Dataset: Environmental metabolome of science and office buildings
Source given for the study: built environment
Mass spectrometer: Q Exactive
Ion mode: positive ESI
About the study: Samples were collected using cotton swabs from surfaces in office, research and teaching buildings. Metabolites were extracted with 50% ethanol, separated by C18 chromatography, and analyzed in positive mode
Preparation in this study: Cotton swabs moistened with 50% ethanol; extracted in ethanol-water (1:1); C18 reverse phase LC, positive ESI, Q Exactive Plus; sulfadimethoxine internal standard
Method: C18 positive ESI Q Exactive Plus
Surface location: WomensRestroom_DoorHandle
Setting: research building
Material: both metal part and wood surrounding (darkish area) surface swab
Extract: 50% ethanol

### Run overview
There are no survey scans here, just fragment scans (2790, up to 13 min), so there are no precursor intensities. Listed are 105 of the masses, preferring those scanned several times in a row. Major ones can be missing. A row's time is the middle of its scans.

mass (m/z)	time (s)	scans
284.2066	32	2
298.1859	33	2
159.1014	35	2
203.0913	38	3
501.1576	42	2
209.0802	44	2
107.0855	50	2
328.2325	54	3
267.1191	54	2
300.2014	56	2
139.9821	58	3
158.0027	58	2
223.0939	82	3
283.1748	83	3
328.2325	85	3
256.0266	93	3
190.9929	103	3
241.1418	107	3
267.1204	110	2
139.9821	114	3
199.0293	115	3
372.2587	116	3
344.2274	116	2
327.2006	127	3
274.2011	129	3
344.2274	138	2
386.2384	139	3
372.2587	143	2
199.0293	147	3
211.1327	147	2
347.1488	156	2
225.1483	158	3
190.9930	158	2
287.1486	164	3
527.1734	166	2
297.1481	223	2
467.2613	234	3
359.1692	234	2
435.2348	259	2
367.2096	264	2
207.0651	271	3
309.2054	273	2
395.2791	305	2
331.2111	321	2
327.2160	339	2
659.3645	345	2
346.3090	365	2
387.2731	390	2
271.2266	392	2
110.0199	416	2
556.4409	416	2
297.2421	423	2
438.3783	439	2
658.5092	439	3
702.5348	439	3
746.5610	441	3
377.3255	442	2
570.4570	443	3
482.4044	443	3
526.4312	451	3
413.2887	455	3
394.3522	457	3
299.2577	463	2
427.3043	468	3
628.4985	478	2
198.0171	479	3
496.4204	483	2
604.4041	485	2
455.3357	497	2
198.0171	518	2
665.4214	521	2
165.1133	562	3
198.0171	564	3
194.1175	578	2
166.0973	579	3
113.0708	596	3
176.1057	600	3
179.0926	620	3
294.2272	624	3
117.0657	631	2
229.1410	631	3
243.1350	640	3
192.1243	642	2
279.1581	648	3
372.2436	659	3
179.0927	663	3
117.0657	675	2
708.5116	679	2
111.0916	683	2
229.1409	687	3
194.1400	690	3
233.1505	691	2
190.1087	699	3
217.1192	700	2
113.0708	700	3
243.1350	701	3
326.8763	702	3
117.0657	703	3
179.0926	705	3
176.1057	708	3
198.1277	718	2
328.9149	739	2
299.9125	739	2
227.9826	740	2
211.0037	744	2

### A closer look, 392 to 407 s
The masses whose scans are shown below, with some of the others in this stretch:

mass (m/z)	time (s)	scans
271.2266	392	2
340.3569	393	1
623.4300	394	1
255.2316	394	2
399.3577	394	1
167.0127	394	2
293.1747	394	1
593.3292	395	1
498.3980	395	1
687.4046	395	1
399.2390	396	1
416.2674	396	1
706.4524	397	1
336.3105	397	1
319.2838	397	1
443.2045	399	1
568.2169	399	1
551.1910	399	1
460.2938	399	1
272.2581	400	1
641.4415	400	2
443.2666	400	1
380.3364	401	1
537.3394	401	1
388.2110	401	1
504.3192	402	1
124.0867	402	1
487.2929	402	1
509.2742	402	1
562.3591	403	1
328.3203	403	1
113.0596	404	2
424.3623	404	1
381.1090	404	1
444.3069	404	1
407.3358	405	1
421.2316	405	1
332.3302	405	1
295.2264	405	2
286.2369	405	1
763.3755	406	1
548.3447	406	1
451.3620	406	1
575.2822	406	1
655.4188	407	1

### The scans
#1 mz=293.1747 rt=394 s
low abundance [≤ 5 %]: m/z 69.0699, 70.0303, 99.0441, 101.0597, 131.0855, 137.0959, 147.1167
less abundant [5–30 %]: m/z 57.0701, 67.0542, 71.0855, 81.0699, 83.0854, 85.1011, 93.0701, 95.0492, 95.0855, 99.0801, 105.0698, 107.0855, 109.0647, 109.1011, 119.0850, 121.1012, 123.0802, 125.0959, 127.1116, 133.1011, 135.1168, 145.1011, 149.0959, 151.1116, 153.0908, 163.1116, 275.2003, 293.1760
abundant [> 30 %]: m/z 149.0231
Ion C17H25O4+, likely [M+H]+ of C17H24O4; structure open. Class: Benzene and substituted derivatives.
Peaks: 293.1760: precursor | 163.1116: C11H15O+ | 153.0908: C9H13O2+ | 151.1116: C10H15O+ | 149.0959: C10H13O+ | 149.0231: C8H5O3+ | 147.1167: C11H15+ | 145.1011: C11H13+ | 137.0959: C9H13O+ | 135.1168: C10H15+ | 133.1011: C10H13+ | 131.0855: C10H11+ | 127.1116: C8H15O+ | 125.0959: C8H13O+ | 123.0802: C8H11O+ | 121.1012: C9H13+ | 119.0850: C9H11+ | 109.1011: C8H13+ | 109.0647: C7H9O+ | 107.0855: C8H11+ | 105.0698: C8H9+ | 101.0597: C5H9O2+ | 99.0801: C6H11O+ | 99.0441: C5H7O2+ | 95.0855: C7H11+ | 95.0492: C6H7O+ | 93.0701: C7H9+ | 85.1011: C6H13+ | 83.0854: C6H11+ | 81.0699: C6H9+ | 71.0855: C5H11+ | 69.0699: C5H9+ | 67.0542: C5H7+ | 57.0701: C4H9+

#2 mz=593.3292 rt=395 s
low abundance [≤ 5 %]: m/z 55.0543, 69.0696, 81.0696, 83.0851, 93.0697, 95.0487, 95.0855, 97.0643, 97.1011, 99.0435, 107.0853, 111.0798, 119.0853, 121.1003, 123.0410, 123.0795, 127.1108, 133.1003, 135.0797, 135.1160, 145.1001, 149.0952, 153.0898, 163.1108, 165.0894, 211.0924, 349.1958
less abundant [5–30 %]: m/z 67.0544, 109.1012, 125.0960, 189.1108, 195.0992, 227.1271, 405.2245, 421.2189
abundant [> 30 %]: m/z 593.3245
Low-mass fragments fit 125.0960 C8H13O+, 119.0853 C9H11+, 109.1012 C8H13+, 107.0853 C8H11+, 99.0435 C5H7O2+, 97.1011 C7H13+, 97.0643 C6H9O+, 95.0855 C7H11+, 95.0487 C6H7O+, 93.0697 C7H9+, 83.0851 C6H11+, 81.0696 C6H9+, 69.0696 C5H9+, 67.0544 C5H7+, 55.0543 C4H7+.

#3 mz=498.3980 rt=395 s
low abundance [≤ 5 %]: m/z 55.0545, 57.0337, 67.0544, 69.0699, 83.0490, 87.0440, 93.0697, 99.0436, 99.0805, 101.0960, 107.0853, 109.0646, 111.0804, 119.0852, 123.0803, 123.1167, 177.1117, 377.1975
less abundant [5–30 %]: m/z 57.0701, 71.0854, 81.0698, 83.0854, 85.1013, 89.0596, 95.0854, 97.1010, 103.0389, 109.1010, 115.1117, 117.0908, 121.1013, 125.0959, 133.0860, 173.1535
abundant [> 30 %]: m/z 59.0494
Ion C25H56NO8+, likely [M+NH4]+ of C25H52O8; structure open. Class: Organooxygen compounds.
Peaks: 173.1535: C10H21O2+ | 133.0860: C6H13O3+ | 125.0959: C8H13O+ | 121.1013: C9H13+ | 117.0908: C6H13O2+ | 115.1117: C7H15O+ | 109.1010: C8H13+ | 107.0853: C8H11+ | 103.0389: C4H7O3+ | 97.1010: C7H13+ | 95.0854: C7H11+ | 89.0596: C4H9O2+ | 85.1013: C6H13+ | 83.0854: C6H11+ | 81.0698: C6H9+ | 71.0854: C5H11+ | 67.0544: C5H7+ | 59.0494: C3H7O+ | 57.0701: C4H9+
Structure candidates for C25H52O8 [M+NH4]+, most likely first: CCCCOCC(C)OCC(C)OCC(C)OCC(C)OCC(C)OCC(C)OCC(C)O: 15% | something else: 85%

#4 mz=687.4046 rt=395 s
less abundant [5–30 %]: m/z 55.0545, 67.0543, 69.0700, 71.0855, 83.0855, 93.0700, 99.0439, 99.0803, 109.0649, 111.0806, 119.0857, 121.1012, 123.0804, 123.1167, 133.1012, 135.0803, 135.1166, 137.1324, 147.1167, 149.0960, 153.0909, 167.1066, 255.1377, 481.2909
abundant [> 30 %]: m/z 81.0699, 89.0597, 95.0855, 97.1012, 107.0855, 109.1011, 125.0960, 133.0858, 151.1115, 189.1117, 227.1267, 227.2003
Low-mass fragments fit 167.1066 C10H15O2+, 153.0909 C9H13O2+, 151.1115 C10H15O+, 149.0960 C10H13O+, 147.1167 C11H15+, 137.1324 C10H17+, 135.1166 C10H15+, 135.0803 C9H11O+, 133.1012 C10H13+, 133.0858 C6H13O3+, 125.0960 C8H13O+, 123.1167 C9H15+, 123.0804 C8H11O+, 121.1012 C9H13+, 119.0857 C9H11+, 111.0806 C7H11O+, 109.1011 C8H13+, 109.0649 C7H9O+, 107.0855 C8H11+, 99.0803 C6H11O+, 99.0439 C5H7O2+, 97.1012 C7H13+, 95.0855 C7H11+, 93.0700 C7H9+, 89.0597 C4H9O2+, 83.0855 C6H11+, 81.0699 C6H9+, 71.0855 C5H11+, 69.0700 C5H9+, 67.0543 C5H7+, 55.0545 C4H7+.

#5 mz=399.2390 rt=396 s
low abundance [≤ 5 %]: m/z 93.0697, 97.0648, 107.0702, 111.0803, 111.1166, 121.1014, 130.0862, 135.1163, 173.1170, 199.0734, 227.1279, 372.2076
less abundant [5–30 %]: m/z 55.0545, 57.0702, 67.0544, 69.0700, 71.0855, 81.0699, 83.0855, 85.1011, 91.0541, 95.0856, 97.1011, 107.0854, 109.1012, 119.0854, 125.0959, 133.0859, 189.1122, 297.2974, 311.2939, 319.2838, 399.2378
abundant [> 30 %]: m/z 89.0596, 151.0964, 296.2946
Tentative composition C18H39O7S+.
Peaks: 399.2378: precursor | 319.2838: C18H39O4+ loss of SO3 | 189.1122: C9H17O4+ | 151.0964: C6H15O4+ | 133.0859: C6H13O3+ | 125.0959: C8H13O+ | 119.0854: C9H11+ | 109.1012: C8H13+ | 107.0854: C8H11+ | 107.0702: C4H11O3+ | 97.1011: C7H13+ | 95.0856: C7H11+ | 91.0541: C7H7+ | 89.0596: C4H9O2+ | 85.1011: C6H13+ | 83.0855: C6H11+ | 81.0699: C6H9+ | 71.0855: C5H11+ | 69.0700: C5H9+ | 67.0544: C5H7+ | 57.0702: C4H9+ | 55.0545: C4H7+
Structure candidates for C18H38O7S [M+H]+, most likely first: 2-[2-(2-dodecoxyethoxy)ethoxy]ethyl hydrogen sulfate, CCCCCCCCCCCCOCCOCCOCCOS(=O)(=O)O: 43% | something else: 57%

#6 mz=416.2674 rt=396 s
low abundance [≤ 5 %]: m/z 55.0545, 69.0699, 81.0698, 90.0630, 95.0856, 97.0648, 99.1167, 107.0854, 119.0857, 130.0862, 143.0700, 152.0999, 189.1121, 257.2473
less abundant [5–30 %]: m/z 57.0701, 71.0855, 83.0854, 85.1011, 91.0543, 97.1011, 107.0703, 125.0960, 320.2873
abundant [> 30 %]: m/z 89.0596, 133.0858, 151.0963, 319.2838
[M+NH4]+ of C18H38O7S; a weak lead is 2-[2-(2-dodecoxyethoxy)ethoxy]ethyl hydrogen sulfate, CCCCCCCCCCCCOCCOCCOCCOS(=O)(=O)O or something close to it. Class: Organic sulfuric acids and derivatives.
Peaks: 319.2838: C18H39O4+ loss of H3NO3S | 257.2473: C16H33O2+ | 151.0963: C6H15O4+ | 133.0858: C6H13O3+ | 125.0960: C8H13O+ | 107.0703: C4H11O3+ | 97.1011: C7H13+ | 91.0543: C7H7+ | 89.0596: C4H9O2+ | 85.1011: C6H13+ | 83.0854: C6H11+ | 71.0855: C5H11+ | 57.0701: C4H9+

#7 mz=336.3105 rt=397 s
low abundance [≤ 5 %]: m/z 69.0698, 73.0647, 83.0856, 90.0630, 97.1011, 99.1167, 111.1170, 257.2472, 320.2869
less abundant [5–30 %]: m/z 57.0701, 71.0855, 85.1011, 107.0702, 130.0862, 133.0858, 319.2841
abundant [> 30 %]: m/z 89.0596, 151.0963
[M+NH4]+ of C18H38O4: Triethylene Glycol Monododecyl Ether, CCCCCCCCCCCCOCCOCCOCCO, or an isomer much like it. Class: Organooxygen compounds.
Peaks: 319.2841: C18H39O4+ loss of NH3 | 151.0963: C6H15O4+ | 107.0702: C4H11O3+ | 85.1011: C6H13+ | 71.0855: C5H11+ | 57.0701: C4H9+
Structure candidates for C18H38O4 [M+NH4]+, most likely first: Triethylene Glycol Monododecyl Ether, CCCCCCCCCCCCOCCOCCOCCO: 35% | 2-[2-[2-(10-methylundecoxy)ethoxy]ethoxy]ethanol, CC(C)CCCCCCCCCOCCOCCOCCO: 6% | 2-[2-[2-(3-methylundecoxy)ethoxy]ethoxy]ethanol, CCCCCCCCC(C)CCOCCOCCOCCO: 5% | 2-[2-[2-(9-methylundecoxy)ethoxy]ethoxy]ethanol, CCC(C)CCCCCCCCOCCOCCOCCO: 4% | 2-[2-[2-(5-methylundecoxy)ethoxy]ethoxy]ethanol, CCCCCCC(C)CCCCOCCOCCOCCO: 3% | something else: 47%

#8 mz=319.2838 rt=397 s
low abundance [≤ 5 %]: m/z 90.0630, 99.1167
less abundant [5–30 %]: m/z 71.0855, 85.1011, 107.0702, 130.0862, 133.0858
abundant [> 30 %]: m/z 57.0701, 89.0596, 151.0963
Comes out with scan 7, and together they fit one molecule, C18H38O4, as [M+NH4]+ there and [M+H]+ here. Putatively Triethylene Glycol Monododecyl Ether (C18H38O4, [M+H]+): C(CO)OCCOCCOCCCCCCCCCCCC Chain, branch and double-bond positions are not determined.
Peaks: 151.0963: C6H15O4+ | 107.0702: C4H11O3+ | 99.1167: C7H15+ | 85.1011: C6H13+ | 71.0855: C5H11+ | 57.0701: C4H9+

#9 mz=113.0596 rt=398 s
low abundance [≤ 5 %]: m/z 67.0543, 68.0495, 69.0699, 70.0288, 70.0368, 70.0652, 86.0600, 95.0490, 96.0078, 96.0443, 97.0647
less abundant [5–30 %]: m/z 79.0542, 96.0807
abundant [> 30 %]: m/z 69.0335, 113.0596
[M+H-H2O]+ of C6H10O3; best candidate, uncertain: (Hydroxyethyl)methacrylate, C=C(C)C(=O)OCCO.
Peaks: 113.0596: precursor | 69.0699: C5H9+ loss of CO2 | 69.0335: C4H5O+ loss of C2H4O
Structure candidates for C6H10O3 [M+H-H2O]+, most likely first: (Hydroxyethyl)methacrylate, C=C(C)C(=O)OCCO: 67% | something else: 33%

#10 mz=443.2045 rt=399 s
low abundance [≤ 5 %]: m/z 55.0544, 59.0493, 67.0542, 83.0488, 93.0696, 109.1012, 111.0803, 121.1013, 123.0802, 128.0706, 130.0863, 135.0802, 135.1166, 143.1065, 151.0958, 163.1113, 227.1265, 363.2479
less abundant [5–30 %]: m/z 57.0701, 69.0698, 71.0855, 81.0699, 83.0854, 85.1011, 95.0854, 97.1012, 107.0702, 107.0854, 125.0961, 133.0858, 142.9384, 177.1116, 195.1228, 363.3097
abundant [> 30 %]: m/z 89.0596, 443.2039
Appears at about the same time as scan 6, and together they fit one molecule, C18H38O7S, as [M+NH4]+ there and [M+2Na-H]+ here. Going by this scan only: Low-mass fragments fit 135.1166 C10H15+, 133.0858 C6H13O3+, 130.0863 C6H12NO2+, 128.0706 C6H10NO2+, 125.0961 C8H13O+, 121.1013 C9H13+, 109.1012 C8H13+, 107.0854 C8H11+, 107.0702 C4H11O3+, 97.1012 C7H13+, 95.0854 C7H11+, 93.0696 C7H9+, 89.0596 C4H9O2+, 85.1011 C6H13+, 83.0854 C6H11+, 81.0699 C6H9+, 71.0855 C5H11+, 69.0698 C5H9+, 57.0701 C4H9+, 55.0544 C4H7+. Formula candidates: C18H36O10P+, score 0.28.

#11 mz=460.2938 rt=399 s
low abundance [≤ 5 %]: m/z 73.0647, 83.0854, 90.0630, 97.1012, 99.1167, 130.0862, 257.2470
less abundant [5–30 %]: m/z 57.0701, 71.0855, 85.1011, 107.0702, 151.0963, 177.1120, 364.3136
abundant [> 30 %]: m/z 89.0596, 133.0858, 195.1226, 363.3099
[M+NH4]+ of C20H42O8S; a weak lead is CCCCCCCCCCCCOCCOCCOCCOCCOS(=O)(=O)O or something close to it. Class: Organic sulfuric acids and derivatives.
Peaks: 363.3099: C20H43O5+ loss of H3NO3S | 195.1226: C8H19O5+ | 177.1120: C8H17O4+ | 151.0963: C6H15O4+ | 133.0858: C6H13O3+ | 107.0702: C4H11O3+ | 89.0596: C4H9O2+ | 85.1011: C6H13+ | 71.0855: C5H11+ | 57.0701: C4H9+

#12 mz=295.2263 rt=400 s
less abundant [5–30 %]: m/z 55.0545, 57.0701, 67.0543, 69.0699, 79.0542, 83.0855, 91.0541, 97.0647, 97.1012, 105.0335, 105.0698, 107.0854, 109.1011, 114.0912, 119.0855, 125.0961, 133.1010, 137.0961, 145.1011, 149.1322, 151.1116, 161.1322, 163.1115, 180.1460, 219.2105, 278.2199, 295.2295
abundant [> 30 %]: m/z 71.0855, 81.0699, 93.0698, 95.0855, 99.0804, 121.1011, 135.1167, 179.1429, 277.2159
[M+H]+ of FA 18:3;O, C18H30O3; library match, given at the level the spectrum supports.
Peaks: 295.2295: precursor | 277.2159: C18H29O2+ loss of H2O | 179.1429: C12H19O+ | 163.1115: C11H15O+ | 161.1322: C12H17+ | 151.1116: C10H15O+ | 149.1322: C11H17+ | 145.1011: C11H13+ | 137.0961: C9H13O+ | 135.1167: C10H15+ | 133.1010: C10H13+ | 121.1011: C9H13+ | 119.0855: C9H11+ | 109.1011: C8H13+ | 107.0854: C8H11+ | 105.0698: C8H9+ | 99.0804: C6H11O+ | 97.1012: C7H13+ | 97.0647: C6H9O+ | 95.0855: C7H11+ | 93.0698: C7H9+ | 91.0541: C7H7+ | 83.0855: C6H11+ | 81.0699: C6H9+ | 79.0542: C6H7+ | 71.0855: C5H11+ | 69.0699: C5H9+ | 67.0543: C5H7+ | 55.0545: C4H7+

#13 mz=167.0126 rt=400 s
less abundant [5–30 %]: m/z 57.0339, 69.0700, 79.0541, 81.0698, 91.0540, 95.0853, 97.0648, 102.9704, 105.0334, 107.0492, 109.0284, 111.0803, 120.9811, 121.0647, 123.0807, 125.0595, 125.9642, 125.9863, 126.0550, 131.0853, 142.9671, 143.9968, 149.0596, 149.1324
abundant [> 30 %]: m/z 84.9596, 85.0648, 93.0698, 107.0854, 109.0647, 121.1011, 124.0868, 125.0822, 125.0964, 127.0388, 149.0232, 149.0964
Probably not a sample metabolite as such: calcium adduct ion, CaC5H7N2O2+. A better scan would help confirm this.

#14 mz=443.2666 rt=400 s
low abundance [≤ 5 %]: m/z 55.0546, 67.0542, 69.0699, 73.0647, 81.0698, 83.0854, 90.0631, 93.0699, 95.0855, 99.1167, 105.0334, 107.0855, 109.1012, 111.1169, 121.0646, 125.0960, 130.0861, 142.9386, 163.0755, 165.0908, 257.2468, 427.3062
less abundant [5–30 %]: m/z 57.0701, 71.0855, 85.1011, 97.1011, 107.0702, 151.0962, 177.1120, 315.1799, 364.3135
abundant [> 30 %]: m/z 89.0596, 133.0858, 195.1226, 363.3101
Elutes with scan 11, and the two masses fit one molecule, C20H42O8S, as [M+NH4]+ there and [M+H]+ here. [M+H]+ of C20H42O8S; a weak lead is CCCCCCCCCCCCOCCOCCOCCOCCOS(=O)(=O)O or something close to it. Class: Organic sulfuric acids and derivatives.
Peaks: 363.3101: C20H43O5+ loss of SO3 | 195.1226: C8H19O5+ | 177.1120: C8H17O4+ | 151.0962: C6H15O4+ | 133.0858: C6H13O3+ | 125.0960: C8H13O+ | 121.0646: C8H9O+ | 107.0855: C8H11+ | 107.0702: C4H11O3+ | 97.1011: C7H13+ | 95.0855: C7H11+ | 89.0596: C4H9O2+ | 85.1011: C6H13+ | 83.0854: C6H11+ | 81.0698: C6H9+ | 71.0855: C5H11+ | 69.0699: C5H9+ | 57.0701: C4H9+

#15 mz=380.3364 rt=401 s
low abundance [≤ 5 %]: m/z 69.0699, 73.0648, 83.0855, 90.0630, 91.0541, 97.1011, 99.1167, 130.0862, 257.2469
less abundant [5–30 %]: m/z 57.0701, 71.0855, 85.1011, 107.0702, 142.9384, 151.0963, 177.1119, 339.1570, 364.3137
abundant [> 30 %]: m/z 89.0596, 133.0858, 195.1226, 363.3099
Likely 3,6,9,12-Tetraoxatetracosan-1-ol, CCCCCCCCCCCCOCCOCCOCCOCCO or a close isomer (C20H42O5, [M+NH4]+). Class: Organooxygen compounds.
Peaks: 363.3099: C20H43O5+ loss of NH3 | 195.1226: C8H19O5+ | 151.0963: C6H15O4+ | 107.0702: C4H11O3+ | 85.1011: C6H13+ | 71.0855: C5H11+ | 57.0701: C4H9+

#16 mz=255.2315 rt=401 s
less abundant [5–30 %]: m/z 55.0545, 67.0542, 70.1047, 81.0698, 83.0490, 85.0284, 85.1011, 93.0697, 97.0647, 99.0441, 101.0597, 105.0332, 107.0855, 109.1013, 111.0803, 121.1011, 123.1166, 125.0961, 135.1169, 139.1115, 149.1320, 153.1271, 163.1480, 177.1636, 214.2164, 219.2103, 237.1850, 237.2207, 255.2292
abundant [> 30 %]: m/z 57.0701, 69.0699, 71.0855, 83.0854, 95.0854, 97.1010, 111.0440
Ion formula C16H31O2+; adduct and structure open. Class: Fatty Acyls.
Peaks: 255.2292: precursor | 237.2207: C16H29O+ loss of H2O | 219.2103: C16H27+ loss of 2 H2O | 177.1636: C13H21+ | 153.1271: C10H17O+ | 139.1115: C9H15O+ | 135.1169: C10H15+ | 125.0961: C8H13O+ | 123.1166: C9H15+ | 121.1011: C9H13+ | 111.0803: C7H11O+ | 109.1013: C8H13+ | 107.0855: C8H11+ | 101.0597: C5H9O2+ | 99.0441: C5H7O2+ | 97.1010: C7H13+ | 97.0647: C6H9O+ | 95.0854: C7H11+ | 93.0697: C7H9+ | 85.1011: C6H13+ | 85.0284: C4H5O2+ | 83.0854: C6H11+ | 83.0490: C5H7O+ | 81.0698: C6H9+ | 71.0855: C5H11+ | 69.0699: C5H9+ | 67.0542: C5H7+ | 57.0701: C4H9+ | 55.0545: C4H7+

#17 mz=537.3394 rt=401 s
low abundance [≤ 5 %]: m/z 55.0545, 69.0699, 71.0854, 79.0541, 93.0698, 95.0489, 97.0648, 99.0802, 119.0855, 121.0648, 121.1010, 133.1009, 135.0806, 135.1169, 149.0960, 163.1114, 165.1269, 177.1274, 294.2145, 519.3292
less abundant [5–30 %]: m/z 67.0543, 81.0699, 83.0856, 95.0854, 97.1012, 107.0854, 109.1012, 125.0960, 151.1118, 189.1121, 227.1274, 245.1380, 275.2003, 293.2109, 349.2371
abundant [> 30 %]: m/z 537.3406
Likely CC(C)(C)CC(C)(C)c1ccc(OCCOCCOCCOCCOCCOCCOCCO)cc1 (C28H50O8, [M+Na]+). This ion alone may not settle the call.
Peaks: 537.3406: precursor | 519.3292: C28H48NaO7+ loss of H2O | 349.2371: C21H33O4+ | 293.2109: C18H29O3+ from *OCCOCCOc1ccc(C(C)(C)CC(C)(C)C)cc1 | 275.2003: C18H27O2+ | 245.1380: C12H21O5+ | 227.1274: C12H19O4+ | 189.1121: C9H17O4+ | 177.1274: C12H17O+ | 165.1269: C11H17O+ | 163.1114: C11H15O+ | 151.1118: C10H15O+ | 149.0960: C10H13O+ | 135.1169: C10H15+ | 135.0806: C9H11O+ | 133.1009: C10H13+ | 125.0960: C8H13O+ | 121.1010: C9H13+ | 121.0648: C8H9O+ | 119.0855: C9H11+ | 109.1012: C8H13+ | 107.0854: C8H11+ | 99.0802: C6H11O+ | 97.1012: C7H13+ | 97.0648: C6H9O+ | 95.0854: C7H11+ | 95.0489: C6H7O+ | 93.0698: C7H9+ | 83.0856: C6H11+ | 81.0699: C6H9+ | 79.0541: C6H7+ | 71.0854: C5H11+ from *CC(C)(C)C | 69.0699: C5H9+ | 67.0543: C5H7+ | 55.0545: C4H7+

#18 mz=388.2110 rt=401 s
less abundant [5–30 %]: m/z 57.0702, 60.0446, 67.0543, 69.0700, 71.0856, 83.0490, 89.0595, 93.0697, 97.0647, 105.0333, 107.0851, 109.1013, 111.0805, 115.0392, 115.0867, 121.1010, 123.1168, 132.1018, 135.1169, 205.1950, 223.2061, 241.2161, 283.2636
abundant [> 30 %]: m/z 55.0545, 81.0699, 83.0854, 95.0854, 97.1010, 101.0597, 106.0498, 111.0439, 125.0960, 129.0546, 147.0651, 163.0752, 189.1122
Ion formula C22H30NO5+; adduct and structure open. A better scan would help confirm this.
Peaks: 205.1950: C15H25+ | 189.1122: C9H17O4+ | 163.0752: C10H11O2+ | 147.0651: C6H11O4+ | 135.1169: C10H15+ | 129.0546: C6H9O3+ | 125.0960: C8H13O+ | 123.1168: C9H15+ | 121.1010: C9H13+ | 115.0392: C5H7O3+ | 111.0805: C7H11O+ | 111.0439: C6H7O2+ | 109.1013: C8H13+ | 107.0851: C8H11+ | 105.0333: C7H5O+ | 101.0597: C5H9O2+ | 97.1010: C7H13+ | 97.0647: C6H9O+ | 95.0854: C7H11+ | 93.0697: C7H9+ | 83.0854: C6H11+ | 83.0490: C5H7O+ | 81.0699: C6H9+ | 71.0856: C5H11+ | 69.0700: C5H9+ | 67.0543: C5H7+ | 57.0702: C4H9+ | 55.0545: C4H7+

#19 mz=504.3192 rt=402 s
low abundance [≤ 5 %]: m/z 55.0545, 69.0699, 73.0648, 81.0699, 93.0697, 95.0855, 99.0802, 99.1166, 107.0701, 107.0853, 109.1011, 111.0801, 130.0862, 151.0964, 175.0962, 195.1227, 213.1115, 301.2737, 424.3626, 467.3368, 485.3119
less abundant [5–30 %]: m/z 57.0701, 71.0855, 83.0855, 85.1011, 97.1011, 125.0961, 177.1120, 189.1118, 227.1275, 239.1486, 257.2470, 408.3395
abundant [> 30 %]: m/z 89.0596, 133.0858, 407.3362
Likely C12-alkyl-5-ethoxy-sulfate, CCCCCCCCCCCCOCCOCCOCCOCCOCCOS(=O)(=O)O or a close isomer (C22H46O9S, [M+NH4]+). Class: Organic sulfuric acids and derivatives.
Peaks: 407.3362: C22H47O6+ loss of H3NO3S | 257.2470: C16H33O2+ | 239.1486: C10H23O6+ | 227.1275: C12H19O4+ | 213.1115: C11H17O4+ | 189.1118: C9H17O4+ | 177.1120: C8H17O4+ | 151.0964: C6H15O4+ | 133.0858: C6H13O3+ | 125.0961: C8H13O+ | 107.0853: C8H11+ | 97.1011: C7H13+ | 95.0855: C7H11+ | 89.0596: C4H9O2+ | 85.1011: C6H13+ | 83.0855: C6H11+ | 71.0855: C5H11+ | 57.0701: C4H9+

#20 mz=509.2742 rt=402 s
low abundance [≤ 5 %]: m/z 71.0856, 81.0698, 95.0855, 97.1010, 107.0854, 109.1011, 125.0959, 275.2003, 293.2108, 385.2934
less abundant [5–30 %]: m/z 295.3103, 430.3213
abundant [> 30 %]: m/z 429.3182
Comes out with scan 19, and the two masses fit one molecule, C22H46O9S, as [M+NH4]+ there and [M+Na]+ here. [M+Na]+ of C22H46O9S; a weak lead is C12-alkyl-5-ethoxy-sulfate, CCCCCCCCCCCCOCCOCCOCCOCCOCCOS(=O)(=O)O or something close to it. Class: Organic sulfuric acids and derivatives.
Peaks: 429.3182: C22H46NaO6+ loss of SO3

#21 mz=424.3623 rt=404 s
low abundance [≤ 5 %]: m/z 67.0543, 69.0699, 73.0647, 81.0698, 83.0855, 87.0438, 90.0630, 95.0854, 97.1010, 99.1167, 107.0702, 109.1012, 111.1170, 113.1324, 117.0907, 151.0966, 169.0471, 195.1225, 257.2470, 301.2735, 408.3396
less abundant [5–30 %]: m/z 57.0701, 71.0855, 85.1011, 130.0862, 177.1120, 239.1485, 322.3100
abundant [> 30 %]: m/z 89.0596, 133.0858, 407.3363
[M+NH4]+ of C22H46O6; a weak lead is Laureth-5, CCCCCCCCCCCCOCCOCCOCCOCCOCCO or something close to it. Class: Organooxygen compounds.
Peaks: 407.3363: C22H47O6+ loss of NH3 | 322.3100: C21H40NO+ | 239.1485: C10H23O6+ | 151.0966: C6H15O4+ | 97.1010: C7H13+ | 85.1011: C6H13+ | 73.0647: C4H9O+ | 71.0855: C5H11+ | 57.0701: C4H9+

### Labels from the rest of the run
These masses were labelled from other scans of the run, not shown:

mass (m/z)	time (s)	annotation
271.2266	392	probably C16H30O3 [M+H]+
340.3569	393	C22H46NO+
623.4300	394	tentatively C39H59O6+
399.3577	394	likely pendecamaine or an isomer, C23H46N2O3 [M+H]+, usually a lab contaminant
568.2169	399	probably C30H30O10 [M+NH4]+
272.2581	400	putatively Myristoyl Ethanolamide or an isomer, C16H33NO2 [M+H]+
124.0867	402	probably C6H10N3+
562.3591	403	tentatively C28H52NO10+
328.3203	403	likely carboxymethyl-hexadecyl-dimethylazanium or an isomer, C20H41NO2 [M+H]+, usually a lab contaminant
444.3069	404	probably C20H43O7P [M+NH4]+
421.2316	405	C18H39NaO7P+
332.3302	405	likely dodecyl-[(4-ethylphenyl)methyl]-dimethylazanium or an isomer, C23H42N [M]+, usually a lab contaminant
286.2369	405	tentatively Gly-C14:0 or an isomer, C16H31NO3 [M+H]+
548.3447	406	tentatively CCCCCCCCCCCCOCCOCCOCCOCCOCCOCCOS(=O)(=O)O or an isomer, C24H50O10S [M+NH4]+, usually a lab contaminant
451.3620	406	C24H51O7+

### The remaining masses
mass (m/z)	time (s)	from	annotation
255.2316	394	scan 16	C16H31O2+
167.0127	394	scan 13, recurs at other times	probably a calcium adduct ion (perhaps background, or a peak's tail)
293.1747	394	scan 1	probably C17H24O4 [M+H]+
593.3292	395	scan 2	unlabelled
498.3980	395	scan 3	probably C25H52O8 [M+NH4]+, in a PEG-type series, so probably a contaminant
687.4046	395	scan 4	unlabelled
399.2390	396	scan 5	tentatively C18H39O7S+
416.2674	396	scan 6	tentatively 2-[2-(2-dodecoxyethoxy)ethoxy]ethyl hydrogen sulfate or an isomer, C18H38O7S [M+NH4]+, usually a lab contaminant
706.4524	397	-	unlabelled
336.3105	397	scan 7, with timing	probably [M+NH4]+ of the molecule that gives 319.2838 (putatively Triethylene Glycol Monododecyl Ether or an isomer), usually a lab contaminant
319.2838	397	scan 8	putatively Triethylene Glycol Monododecyl Ether or an isomer, C18H38O4 [M+H]+, usually a lab contaminant
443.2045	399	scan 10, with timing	probably [M+2Na-H]+ of the molecule that gives 416.2674 (C18H38O7S), usually a lab contaminant
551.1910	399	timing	probably [M+H]+ of the molecule that gives 568.2169 (C30H30O10)
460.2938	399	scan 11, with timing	probably [M+NH4]+ of the molecule that gives 443.2666 (tentatively CCCCCCCCCCCCOCCOCCOCCOCCOS(=O)(=O)O or an isomer), usually a lab contaminant
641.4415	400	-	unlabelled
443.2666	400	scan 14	tentatively CCCCCCCCCCCCOCCOCCOCCOCCOS(=O)(=O)O or an isomer, C20H42O8S [M+H]+, usually a lab contaminant
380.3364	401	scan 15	likely 3,6,9,12-Tetraoxatetracosan-1-ol or an isomer, C20H42O5 [M+NH4]+, usually a lab contaminant
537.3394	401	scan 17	likely CC(C)(C)CC(C)(C)c1ccc(OCCOCCOCCOCCOCCOCCOCCO)cc1, C28H50O8 [M+Na]+, usually a lab contaminant
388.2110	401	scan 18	probably C22H30NO5+
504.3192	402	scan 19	likely C12-alkyl-5-ethoxy-sulfate or an isomer, C22H46O9S [M+NH4]+, usually a lab contaminant
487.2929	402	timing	probably [M+H]+ of the molecule that gives 504.3192 (likely C12-alkyl-5-ethoxy-sulfate or an isomer), usually a lab contaminant
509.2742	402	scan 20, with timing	probably [M+Na]+ of the molecule that gives 504.3192 (likely C12-alkyl-5-ethoxy-sulfate or an isomer), usually a lab contaminant
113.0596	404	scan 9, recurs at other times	tentatively (Hydroxyethyl)methacrylate, C6H10O3 [M+H-H2O]+, usually a lab contaminant (perhaps background, or a peak's tail)
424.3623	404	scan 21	tentatively Laureth-5 or an isomer, C22H46O6 [M+NH4]+, usually a lab contaminant
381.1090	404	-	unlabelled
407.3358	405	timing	probably [M+H]+ of the molecule that gives 424.3623 (tentatively Laureth-5 or an isomer), usually a lab contaminant
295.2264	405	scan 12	putatively FA 18:3;O, C18H30O3 [M+H]+
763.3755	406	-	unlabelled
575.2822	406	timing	probably [M+2Na-H]+ of the molecule that gives 548.3447 (tentatively CCCCCCCCCCCCOCCOCCOCCOCCOCCOCCOS(=O)(=O)O or an isomer), usually a lab contaminant
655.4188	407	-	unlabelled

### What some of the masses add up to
- At 396 s, 2 masses probably come from one molecule, tentatively 2-[2-(2-dodecoxyethoxy)ethoxy]ethyl hydrogen sulfate or an isomer (C18H38O7S), usually a lab contaminant: 416.2674 [M+NH4]+ and 443.2045 [M+2Na-H]+.
- At 397 s, 2 masses probably come from one molecule, putatively Triethylene Glycol Monododecyl Ether or an isomer (C18H38O4), usually a lab contaminant: 319.2838 [M+H]+ and 336.3105 [M+NH4]+.
- At 399 s, 2 masses probably come from one molecule, C30H30O10: 568.2169 [M+NH4]+ and 551.1910 [M+H]+.
- At 400 s, 2 masses probably come from one molecule, tentatively CCCCCCCCCCCCOCCOCCOCCOCCOS(=O)(=O)O or an isomer (C20H42O8S), usually a lab contaminant: 443.2666 [M+H]+ and 460.2938 [M+NH4]+.
- At 402 s, 3 masses probably come from one molecule, likely C12-alkyl-5-ethoxy-sulfate or an isomer (C22H46O9S), usually a lab contaminant: 504.3192 [M+NH4]+, 487.2929 [M+H]+ and 509.2742 [M+Na]+.
- At 404 s, 2 masses probably come from one molecule, tentatively Laureth-5 or an isomer (C22H46O6), usually a lab contaminant: 424.3623 [M+NH4]+ and 407.3358 [M+H]+.
- At 406 s, 2 masses probably come from one molecule, tentatively CCCCCCCCCCCCOCCOCCOCCOCCOCCOCCOS(=O)(=O)O or an isomer (C24H50O10S), usually a lab contaminant: 548.3447 [M+NH4]+ and 575.2822 [M+2Na-H]+.